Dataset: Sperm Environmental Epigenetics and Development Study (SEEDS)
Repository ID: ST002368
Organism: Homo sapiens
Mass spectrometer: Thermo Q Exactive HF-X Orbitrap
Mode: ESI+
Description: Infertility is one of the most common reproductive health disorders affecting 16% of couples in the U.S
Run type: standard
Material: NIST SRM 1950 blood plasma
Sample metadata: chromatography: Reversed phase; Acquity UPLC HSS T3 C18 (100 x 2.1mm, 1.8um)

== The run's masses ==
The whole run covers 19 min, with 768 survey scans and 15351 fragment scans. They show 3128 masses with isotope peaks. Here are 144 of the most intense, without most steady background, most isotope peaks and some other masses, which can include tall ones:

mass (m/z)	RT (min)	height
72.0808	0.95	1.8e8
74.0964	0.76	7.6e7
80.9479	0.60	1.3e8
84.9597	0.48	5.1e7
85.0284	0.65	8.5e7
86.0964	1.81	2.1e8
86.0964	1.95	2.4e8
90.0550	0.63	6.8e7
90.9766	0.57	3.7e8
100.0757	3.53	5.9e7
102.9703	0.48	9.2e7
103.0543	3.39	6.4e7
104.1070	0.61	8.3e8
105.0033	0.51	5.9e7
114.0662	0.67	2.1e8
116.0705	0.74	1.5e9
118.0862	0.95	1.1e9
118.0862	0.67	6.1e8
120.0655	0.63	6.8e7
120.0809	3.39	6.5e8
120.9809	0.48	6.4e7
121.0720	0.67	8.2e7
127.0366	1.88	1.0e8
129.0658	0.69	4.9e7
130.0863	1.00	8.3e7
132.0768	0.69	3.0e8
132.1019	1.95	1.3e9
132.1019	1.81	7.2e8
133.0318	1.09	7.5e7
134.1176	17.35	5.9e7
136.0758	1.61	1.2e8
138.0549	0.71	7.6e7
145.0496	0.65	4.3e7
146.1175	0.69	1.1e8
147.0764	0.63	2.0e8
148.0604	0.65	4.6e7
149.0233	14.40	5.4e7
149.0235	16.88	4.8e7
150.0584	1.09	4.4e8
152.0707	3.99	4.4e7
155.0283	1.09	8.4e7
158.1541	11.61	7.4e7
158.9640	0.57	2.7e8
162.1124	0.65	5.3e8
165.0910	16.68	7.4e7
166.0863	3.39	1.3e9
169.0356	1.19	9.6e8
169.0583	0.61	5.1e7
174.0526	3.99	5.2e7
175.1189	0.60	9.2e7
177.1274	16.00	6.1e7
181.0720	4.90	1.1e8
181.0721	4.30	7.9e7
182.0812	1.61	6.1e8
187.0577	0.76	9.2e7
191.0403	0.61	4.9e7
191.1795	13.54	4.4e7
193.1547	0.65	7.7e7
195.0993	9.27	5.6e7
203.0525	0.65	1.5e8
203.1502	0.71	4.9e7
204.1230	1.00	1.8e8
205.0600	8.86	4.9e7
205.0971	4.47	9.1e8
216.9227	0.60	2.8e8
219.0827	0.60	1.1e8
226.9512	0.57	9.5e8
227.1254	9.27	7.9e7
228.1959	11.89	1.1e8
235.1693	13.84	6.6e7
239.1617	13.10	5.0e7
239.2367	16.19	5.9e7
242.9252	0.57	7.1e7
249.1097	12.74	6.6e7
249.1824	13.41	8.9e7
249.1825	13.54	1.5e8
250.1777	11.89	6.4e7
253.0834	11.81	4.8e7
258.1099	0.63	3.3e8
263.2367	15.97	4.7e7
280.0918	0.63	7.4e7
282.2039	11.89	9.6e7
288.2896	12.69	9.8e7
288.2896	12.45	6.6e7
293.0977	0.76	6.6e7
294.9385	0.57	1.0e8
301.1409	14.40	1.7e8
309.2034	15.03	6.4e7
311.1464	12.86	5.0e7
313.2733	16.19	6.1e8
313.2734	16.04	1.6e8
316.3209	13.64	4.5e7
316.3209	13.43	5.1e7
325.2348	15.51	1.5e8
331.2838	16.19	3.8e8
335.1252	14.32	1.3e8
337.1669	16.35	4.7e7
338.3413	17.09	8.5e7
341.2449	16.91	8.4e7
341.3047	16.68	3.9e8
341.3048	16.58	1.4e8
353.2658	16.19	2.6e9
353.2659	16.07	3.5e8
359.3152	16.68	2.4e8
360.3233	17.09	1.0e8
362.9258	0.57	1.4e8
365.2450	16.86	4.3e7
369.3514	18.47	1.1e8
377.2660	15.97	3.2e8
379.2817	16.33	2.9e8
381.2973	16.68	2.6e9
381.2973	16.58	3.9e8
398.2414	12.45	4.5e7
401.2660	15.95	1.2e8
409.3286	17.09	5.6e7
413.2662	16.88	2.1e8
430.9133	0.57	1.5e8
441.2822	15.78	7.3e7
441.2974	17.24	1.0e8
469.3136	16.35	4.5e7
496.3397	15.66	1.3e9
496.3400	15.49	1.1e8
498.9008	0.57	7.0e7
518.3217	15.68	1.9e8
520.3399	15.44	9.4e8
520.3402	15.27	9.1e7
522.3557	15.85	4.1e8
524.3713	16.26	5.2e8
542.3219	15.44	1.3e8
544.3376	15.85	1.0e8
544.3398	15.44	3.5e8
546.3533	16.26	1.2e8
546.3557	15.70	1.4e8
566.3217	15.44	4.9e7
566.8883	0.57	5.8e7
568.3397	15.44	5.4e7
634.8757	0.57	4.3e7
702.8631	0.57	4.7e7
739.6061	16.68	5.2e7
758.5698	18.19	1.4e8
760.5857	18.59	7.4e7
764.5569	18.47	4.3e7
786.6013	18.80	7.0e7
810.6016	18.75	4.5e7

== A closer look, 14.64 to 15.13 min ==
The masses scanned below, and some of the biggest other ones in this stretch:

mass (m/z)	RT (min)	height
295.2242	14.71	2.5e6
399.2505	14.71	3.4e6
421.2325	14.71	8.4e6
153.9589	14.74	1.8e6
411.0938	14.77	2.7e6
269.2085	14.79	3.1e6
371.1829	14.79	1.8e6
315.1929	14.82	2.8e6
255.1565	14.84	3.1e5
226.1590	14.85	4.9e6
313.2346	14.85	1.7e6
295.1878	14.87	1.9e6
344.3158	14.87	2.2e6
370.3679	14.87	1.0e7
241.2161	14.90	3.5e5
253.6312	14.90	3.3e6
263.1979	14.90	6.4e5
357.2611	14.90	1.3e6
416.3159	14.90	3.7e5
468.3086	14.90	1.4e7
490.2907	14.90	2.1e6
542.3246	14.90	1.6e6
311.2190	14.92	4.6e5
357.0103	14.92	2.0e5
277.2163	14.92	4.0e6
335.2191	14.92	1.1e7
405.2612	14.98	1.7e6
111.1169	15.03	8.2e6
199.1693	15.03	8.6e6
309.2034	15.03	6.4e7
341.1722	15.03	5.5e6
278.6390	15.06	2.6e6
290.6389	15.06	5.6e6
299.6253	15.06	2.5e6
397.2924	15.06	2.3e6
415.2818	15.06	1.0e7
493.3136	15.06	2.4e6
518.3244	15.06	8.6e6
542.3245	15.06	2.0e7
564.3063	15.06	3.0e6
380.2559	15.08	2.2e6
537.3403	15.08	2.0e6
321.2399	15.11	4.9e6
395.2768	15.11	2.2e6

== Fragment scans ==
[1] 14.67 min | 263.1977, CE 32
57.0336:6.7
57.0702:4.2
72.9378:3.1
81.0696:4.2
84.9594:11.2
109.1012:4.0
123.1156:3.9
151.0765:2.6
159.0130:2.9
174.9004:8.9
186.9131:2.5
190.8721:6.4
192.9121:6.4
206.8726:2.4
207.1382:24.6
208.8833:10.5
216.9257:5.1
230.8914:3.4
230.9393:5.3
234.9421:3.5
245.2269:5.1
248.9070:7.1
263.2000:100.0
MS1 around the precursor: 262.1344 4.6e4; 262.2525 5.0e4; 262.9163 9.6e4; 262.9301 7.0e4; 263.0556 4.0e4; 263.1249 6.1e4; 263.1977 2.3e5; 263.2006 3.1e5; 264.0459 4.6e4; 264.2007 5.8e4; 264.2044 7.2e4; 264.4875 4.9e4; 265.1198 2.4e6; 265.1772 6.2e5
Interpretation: Best ion formula, uncertain: C17H27O2+. The spectrum may be mixed.

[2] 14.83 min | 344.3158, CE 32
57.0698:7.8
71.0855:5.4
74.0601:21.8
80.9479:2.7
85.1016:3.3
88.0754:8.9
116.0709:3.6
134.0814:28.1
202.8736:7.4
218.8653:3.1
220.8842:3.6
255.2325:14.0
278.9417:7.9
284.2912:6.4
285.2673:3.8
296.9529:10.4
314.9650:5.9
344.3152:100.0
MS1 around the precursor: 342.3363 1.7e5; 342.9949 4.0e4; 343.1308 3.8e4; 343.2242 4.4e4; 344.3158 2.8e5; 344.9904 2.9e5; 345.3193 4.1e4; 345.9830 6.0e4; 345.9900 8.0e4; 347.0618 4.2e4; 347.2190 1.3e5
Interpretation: Composition C20H42NO3+; not identified further.
Peak formulas, by exact mass: m/z 57.0698 C4H9+; m/z 71.0855 C5H11+; m/z 74.0601 C3H8NO+; m/z 85.1016 C6H13+; m/z 88.0754 C4H10NO+; m/z 116.0709 C5H10NO2+; m/z 134.0814 C5H12NO3+; m/z 255.2325 C16H31O2+; m/z 344.3152 C20H42NO3+ (precursor)

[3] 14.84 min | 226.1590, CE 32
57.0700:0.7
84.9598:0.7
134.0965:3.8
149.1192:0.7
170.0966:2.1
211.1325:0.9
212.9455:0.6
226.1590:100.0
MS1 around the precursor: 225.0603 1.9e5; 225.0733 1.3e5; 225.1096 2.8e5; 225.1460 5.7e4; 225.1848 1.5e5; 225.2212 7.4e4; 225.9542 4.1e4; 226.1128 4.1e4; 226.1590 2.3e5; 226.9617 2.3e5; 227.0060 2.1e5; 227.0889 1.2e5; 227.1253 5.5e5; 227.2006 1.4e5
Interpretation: Composition C16H20N+; not identified further. Class: Benzene and substituted derivatives.
Peak formulas, by exact mass: m/z 57.0700 C4H9+; m/z 134.0965 C9H12N+; m/z 149.1192 C10H15N+•; m/z 170.0966 C12H12N+; m/z 226.1590 C16H20N+ (precursor)

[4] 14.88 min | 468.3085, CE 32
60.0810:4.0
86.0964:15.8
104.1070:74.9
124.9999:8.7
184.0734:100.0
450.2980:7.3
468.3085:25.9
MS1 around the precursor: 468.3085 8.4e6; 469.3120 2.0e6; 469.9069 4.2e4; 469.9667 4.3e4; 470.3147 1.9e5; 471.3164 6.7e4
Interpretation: LPC 14:0, C22H46NO7P, [M+H]+; lysophosphatidylcholine by its class-specific fragments. Branching and the place of the chain on the backbone are not determined.
Peak formulas, by exact mass: m/z 60.0810 C3H10N+; m/z 86.0964 C5H12N+; m/z 104.1070 C5H14NO+; m/z 124.9999 C2H6O4P+; m/z 184.0734 C5H15NO4P+; m/z 450.2980 C22H45NO6P+; m/z 468.3085 C22H47NO7P+ (precursor)

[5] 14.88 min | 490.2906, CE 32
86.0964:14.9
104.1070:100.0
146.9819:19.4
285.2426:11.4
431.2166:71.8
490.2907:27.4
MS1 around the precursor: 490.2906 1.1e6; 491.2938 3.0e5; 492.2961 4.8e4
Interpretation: Elutes with scan 4, and together they fit one molecule, C22H46NO7P, as [M+H]+ there and [M+Na]+ here. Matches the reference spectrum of LPC 14:0: C22H46NO7P, ion [M+Na]+. (lysophosphatidylcholine).
Peak formulas, by exact mass: m/z 86.0964 C5H12N+; m/z 104.1070 C5H14NO+; m/z 146.9819 C2H5NaO4P+; m/z 285.2426 C17H33O3+; m/z 431.2166 C19H37NaO7P+; m/z 490.2907 C22H46NNaO7P+ (precursor)

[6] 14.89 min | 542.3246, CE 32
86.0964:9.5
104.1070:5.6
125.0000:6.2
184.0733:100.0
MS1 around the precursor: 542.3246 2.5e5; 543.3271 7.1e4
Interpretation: Level 3: LPC 20:5 | C28H48NO7P | [M+H]+. The chain is known only by its carbons and double bonds.
Peak formulas, by exact mass: m/z 86.0964 C5H12N+; m/z 104.1070 C5H14NO+; m/z 125.0000 C2H6O4P+; m/z 184.0733 C5H15NO4P+

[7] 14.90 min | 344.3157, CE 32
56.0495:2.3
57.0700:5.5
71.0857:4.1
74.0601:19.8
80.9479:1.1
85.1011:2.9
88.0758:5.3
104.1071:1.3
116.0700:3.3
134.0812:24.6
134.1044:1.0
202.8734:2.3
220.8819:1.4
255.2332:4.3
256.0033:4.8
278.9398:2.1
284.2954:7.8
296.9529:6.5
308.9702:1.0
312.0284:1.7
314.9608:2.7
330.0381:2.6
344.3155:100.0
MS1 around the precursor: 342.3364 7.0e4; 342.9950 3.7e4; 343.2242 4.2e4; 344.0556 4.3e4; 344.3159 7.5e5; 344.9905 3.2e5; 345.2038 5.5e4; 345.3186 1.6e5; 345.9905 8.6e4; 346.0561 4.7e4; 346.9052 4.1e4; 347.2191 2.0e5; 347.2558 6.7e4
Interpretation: Composition C20H42NO3+; not identified further. A better scan would help confirm this.
Peak formulas, by exact mass: m/z 56.0495 C3H6N+; m/z 57.0700 C4H9+; m/z 71.0857 C5H11+; m/z 74.0601 C3H8NO+; m/z 85.1011 C6H13+; m/z 88.0758 C4H10NO+; m/z 104.1071 C5H14NO+; m/z 116.0700 C5H10NO2+; m/z 134.0812 C5H12NO3+; m/z 284.2954 C18H38NO+; m/z 344.3155 C20H42NO3+ (precursor)

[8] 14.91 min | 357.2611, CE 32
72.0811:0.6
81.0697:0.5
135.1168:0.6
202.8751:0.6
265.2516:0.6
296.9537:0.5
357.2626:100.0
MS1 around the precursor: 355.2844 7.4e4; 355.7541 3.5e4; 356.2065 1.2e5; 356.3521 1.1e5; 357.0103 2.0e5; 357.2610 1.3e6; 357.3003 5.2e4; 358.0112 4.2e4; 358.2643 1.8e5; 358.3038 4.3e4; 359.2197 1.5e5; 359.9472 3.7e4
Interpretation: Composition C18H38NaO5+; not identified further. This ion alone may not settle the call.

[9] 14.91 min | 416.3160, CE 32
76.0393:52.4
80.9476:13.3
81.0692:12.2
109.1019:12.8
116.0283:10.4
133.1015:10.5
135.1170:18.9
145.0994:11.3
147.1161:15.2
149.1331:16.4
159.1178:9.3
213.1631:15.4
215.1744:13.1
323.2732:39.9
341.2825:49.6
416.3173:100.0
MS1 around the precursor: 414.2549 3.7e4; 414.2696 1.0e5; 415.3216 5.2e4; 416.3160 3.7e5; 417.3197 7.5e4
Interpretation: Glycolithocholic acid, CC(CCC(=O)NCC(=O)O)C1CCC2C3CCC4CC(O)CCC4(C)C3CCC12C or a close isomer (C26H43NO4, [M+H-H2O]+). Class: Steroids and steroid derivatives.
Peak formulas, by exact mass: m/z 76.0393 C2H6NO2+; m/z 81.0692 C6H9+; m/z 109.1019 C8H13+; m/z 133.1015 C10H13+; m/z 135.1170 C10H15+; m/z 147.1161 C11H15+; m/z 149.1331 C11H17+; m/z 159.1178 C12H15+; m/z 213.1631 C16H21+; m/z 323.2732 C24H35+; m/z 416.3173 C26H42NO3+ (precursor)
Ranked candidates for C26H43NO4 [M+H-H2O]+: Glycolithocholic acid, CC(CCC(=O)NCC(=O)O)C1CCC2C3CCC4CC(O)CCC4(C)C3CCC12C, p=0.38; other, p=0.62

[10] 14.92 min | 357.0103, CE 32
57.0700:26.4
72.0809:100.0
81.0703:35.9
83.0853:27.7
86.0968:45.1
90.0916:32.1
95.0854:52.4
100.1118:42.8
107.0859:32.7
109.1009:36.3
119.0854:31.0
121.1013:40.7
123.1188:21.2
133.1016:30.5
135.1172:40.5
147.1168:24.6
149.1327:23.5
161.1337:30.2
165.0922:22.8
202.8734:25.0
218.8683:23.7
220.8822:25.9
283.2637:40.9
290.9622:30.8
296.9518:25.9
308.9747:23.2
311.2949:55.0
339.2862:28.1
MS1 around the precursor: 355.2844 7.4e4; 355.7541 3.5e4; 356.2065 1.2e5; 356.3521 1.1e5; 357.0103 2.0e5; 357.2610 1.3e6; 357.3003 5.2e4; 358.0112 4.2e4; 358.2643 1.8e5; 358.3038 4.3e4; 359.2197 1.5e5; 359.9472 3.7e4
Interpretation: Reads as inorganic or metal-containing ion. A better scan would help confirm this. The spectrum may be mixed.

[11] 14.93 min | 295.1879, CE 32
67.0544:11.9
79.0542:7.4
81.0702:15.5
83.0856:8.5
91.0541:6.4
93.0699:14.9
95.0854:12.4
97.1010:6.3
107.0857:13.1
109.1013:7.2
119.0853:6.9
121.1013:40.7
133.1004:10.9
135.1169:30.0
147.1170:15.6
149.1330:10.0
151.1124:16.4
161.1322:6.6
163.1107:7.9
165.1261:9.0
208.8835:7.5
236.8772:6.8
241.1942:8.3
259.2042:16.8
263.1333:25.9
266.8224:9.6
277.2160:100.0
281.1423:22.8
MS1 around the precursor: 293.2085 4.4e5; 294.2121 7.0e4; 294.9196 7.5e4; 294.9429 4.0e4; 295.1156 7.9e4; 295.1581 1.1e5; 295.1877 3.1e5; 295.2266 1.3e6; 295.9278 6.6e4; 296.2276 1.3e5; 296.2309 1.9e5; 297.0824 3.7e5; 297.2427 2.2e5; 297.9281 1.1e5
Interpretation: Reads as inorganic or metal-containing ion. A better scan would help confirm this. The spectrum may be mixed.

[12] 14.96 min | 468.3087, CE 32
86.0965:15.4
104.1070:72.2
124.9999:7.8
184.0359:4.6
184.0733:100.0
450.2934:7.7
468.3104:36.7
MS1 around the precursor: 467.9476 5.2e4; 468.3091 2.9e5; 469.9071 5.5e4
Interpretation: Level 3: LPC 14:0 | C22H46NO7P | [M+H]+. The spectrum gives chain length, not branching or attachment site.
Peak formulas, by exact mass: m/z 86.0965 C5H12N+; m/z 104.1070 C5H14NO+; m/z 124.9999 C2H6O4P+; m/z 184.0733 C5H15NO4P+; m/z 468.3104 C22H47NO7P+ (precursor)

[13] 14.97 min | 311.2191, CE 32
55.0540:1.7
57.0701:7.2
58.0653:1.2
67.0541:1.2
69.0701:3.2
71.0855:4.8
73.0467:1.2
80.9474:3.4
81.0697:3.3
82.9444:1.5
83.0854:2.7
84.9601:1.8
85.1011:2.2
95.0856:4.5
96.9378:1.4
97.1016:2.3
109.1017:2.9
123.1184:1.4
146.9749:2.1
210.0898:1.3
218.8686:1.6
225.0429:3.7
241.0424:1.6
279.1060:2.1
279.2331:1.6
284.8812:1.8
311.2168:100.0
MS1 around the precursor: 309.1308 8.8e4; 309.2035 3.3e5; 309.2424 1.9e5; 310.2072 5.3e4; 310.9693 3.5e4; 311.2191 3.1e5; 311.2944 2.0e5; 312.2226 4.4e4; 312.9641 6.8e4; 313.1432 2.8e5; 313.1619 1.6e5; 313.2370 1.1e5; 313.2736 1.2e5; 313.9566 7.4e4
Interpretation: Low-mass fragments fit 109.1017 C8H13+, 97.1016 C7H13+, 95.0856 C7H11+, 85.1011 C6H13+, 83.0854 C6H11+, 81.0697 C6H9+, 71.0855 C5H11+, 69.0701 C5H9+, 67.0541 C5H7+, 58.0653 C3H8N+, 57.0701 C4H9+, 55.0540 C4H7+.

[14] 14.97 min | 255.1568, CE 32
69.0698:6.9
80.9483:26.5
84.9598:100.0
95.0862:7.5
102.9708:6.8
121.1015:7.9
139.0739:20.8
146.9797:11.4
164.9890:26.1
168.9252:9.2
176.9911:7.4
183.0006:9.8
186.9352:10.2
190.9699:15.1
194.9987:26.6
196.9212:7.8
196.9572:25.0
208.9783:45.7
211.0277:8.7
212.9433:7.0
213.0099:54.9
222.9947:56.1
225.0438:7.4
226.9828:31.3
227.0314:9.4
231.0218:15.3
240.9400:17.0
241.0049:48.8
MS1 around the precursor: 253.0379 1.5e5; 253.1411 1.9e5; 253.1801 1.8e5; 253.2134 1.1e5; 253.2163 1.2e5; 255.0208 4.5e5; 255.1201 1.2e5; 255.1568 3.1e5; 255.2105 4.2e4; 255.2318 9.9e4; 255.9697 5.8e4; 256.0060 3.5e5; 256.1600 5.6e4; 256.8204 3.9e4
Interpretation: Low-mass fragments fit 69.0698 C5H9+. The spectrum may be mixed.

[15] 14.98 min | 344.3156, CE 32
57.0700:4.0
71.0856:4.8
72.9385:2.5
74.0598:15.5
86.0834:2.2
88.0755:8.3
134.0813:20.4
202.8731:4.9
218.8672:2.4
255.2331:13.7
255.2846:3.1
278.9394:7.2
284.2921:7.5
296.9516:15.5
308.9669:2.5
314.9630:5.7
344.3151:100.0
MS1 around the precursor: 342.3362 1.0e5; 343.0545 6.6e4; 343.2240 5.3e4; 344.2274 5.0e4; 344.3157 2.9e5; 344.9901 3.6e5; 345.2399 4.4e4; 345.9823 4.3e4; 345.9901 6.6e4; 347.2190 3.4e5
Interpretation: Composition C20H42NO3+; not identified further. The spectrum may be mixed.

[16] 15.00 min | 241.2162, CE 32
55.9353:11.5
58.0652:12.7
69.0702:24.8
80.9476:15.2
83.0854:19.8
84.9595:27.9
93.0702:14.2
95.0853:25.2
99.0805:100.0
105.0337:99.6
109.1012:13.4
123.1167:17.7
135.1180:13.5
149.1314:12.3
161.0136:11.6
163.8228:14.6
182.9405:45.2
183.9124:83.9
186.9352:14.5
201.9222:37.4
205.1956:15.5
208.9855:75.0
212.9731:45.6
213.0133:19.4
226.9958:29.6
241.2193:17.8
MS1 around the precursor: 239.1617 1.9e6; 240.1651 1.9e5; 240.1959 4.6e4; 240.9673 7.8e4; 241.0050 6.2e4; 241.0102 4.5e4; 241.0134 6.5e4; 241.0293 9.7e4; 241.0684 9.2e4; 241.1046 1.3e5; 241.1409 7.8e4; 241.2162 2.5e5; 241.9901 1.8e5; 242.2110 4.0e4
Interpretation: C15H29O2+; most likely C15H28O2 as [M+H]+. No structure assigned. Much of the strong signal is not assigned to this ion. The spectrum may be mixed.

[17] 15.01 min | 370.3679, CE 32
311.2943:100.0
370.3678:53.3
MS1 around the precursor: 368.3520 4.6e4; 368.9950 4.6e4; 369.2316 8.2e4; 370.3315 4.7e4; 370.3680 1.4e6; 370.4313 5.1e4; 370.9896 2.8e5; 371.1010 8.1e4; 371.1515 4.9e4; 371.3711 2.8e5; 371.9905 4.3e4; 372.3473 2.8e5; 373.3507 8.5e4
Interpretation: [M]+ of C23H48NO2; probably Choline stearate, CCCCCCCCCCCCCCCCCC(=O)OCC[N+](C)(C)C or a near isomer. Class: Organonitrogen compounds.
Peak formulas, by exact mass: m/z 311.2943 C20H39O2+; m/z 370.3678 C23H48NO2+ (precursor)

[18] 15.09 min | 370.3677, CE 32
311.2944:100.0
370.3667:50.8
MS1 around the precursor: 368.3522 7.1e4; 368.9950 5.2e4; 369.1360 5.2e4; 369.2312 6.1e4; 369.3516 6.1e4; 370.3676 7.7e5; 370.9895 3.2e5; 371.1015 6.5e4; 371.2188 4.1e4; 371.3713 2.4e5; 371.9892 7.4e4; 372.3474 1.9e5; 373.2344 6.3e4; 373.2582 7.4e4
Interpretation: [M]+ of C23H48NO2; probably Choline stearate, CCCCCCCCCCCCCCCCCC(=O)OCC[N+](C)(C)C or a near isomer. Class: Organonitrogen compounds.
Peak formulas, by exact mass: m/z 311.2944 C20H39O2+; m/z 370.3667 C23H48NO2+ (precursor)

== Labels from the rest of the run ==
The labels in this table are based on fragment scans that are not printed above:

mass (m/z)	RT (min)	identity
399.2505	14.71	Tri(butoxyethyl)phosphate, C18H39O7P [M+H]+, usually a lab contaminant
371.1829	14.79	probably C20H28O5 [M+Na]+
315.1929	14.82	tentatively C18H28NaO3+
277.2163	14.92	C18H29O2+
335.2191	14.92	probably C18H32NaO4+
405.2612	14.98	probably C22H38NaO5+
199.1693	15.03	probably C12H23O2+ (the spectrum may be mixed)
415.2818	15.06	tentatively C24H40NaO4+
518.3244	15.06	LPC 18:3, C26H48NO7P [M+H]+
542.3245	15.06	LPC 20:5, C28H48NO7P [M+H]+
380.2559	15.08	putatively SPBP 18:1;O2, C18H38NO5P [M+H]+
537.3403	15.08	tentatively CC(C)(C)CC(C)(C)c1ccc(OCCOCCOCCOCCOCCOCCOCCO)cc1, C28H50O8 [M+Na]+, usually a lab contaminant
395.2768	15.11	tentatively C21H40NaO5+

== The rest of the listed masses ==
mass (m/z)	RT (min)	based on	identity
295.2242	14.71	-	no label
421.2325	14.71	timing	probably [M+Na]+ of the molecule that gives 399.2505 (Tri(butoxyethyl)phosphate), usually a lab contaminant
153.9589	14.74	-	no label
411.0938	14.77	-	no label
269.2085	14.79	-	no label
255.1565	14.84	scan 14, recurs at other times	no label (perhaps background, or a peak's tail)
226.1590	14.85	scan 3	C16H20N+
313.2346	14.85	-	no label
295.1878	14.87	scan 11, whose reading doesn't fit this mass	no label
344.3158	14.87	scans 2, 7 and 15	C20H42NO3+
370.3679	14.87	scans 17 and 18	likely Choline stearate or an isomer, C23H48NO2 [M]+
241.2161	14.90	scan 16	probably C15H28O2 [M+H]+ (the spectrum may be mixed)
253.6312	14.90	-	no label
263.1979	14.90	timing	probably [M+Na]+ of the molecule that gives 241.2161 (C15H28O2)
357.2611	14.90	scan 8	probably C18H38NaO5+
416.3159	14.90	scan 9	Glycolithocholic acid or an isomer, C26H43NO4 [M+H-H2O]+
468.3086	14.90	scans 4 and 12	LPC 14:0, C22H46NO7P [M+H]+
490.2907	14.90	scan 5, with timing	probably [M+Na]+ of the molecule that gives 468.3086 (LPC 14:0)
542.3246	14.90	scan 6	LPC 20:5, C28H48NO7P [M+H]+
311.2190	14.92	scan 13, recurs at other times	no label (perhaps background, or a peak's tail)
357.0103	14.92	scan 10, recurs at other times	probably an inorganic or metal-containing ion (perhaps background, or a peak's tail)
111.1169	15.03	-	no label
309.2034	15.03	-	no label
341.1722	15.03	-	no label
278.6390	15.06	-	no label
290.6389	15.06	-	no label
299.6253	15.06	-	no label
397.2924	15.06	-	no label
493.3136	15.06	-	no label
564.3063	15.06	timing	probably [M+Na]+ of the molecule that gives 542.3245 (LPC 20:5)
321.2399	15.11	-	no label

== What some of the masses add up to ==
- At 14.71 min, 2 masses probably come from one molecule, Tri(butoxyethyl)phosphate (C18H39O7P), usually a lab contaminant: 399.2505 [M+H]+ and 421.2325 [M+Na]+.
- At 14.90 min, 2 masses probably come from one molecule, LPC 14:0 (C22H46NO7P): 468.3086 [M+H]+ and 490.2907 [M+Na]+.
- At 14.90 min, 2 masses probably come from one molecule, C15H28O2: 241.2161 [M+H]+ and 263.1979 [M+Na]+.
- At 15.06 min, 2 masses probably come from one molecule, LPC 20:5 (C28H48NO7P): 542.3245 [M+H]+ and 564.3063 [M+Na]+.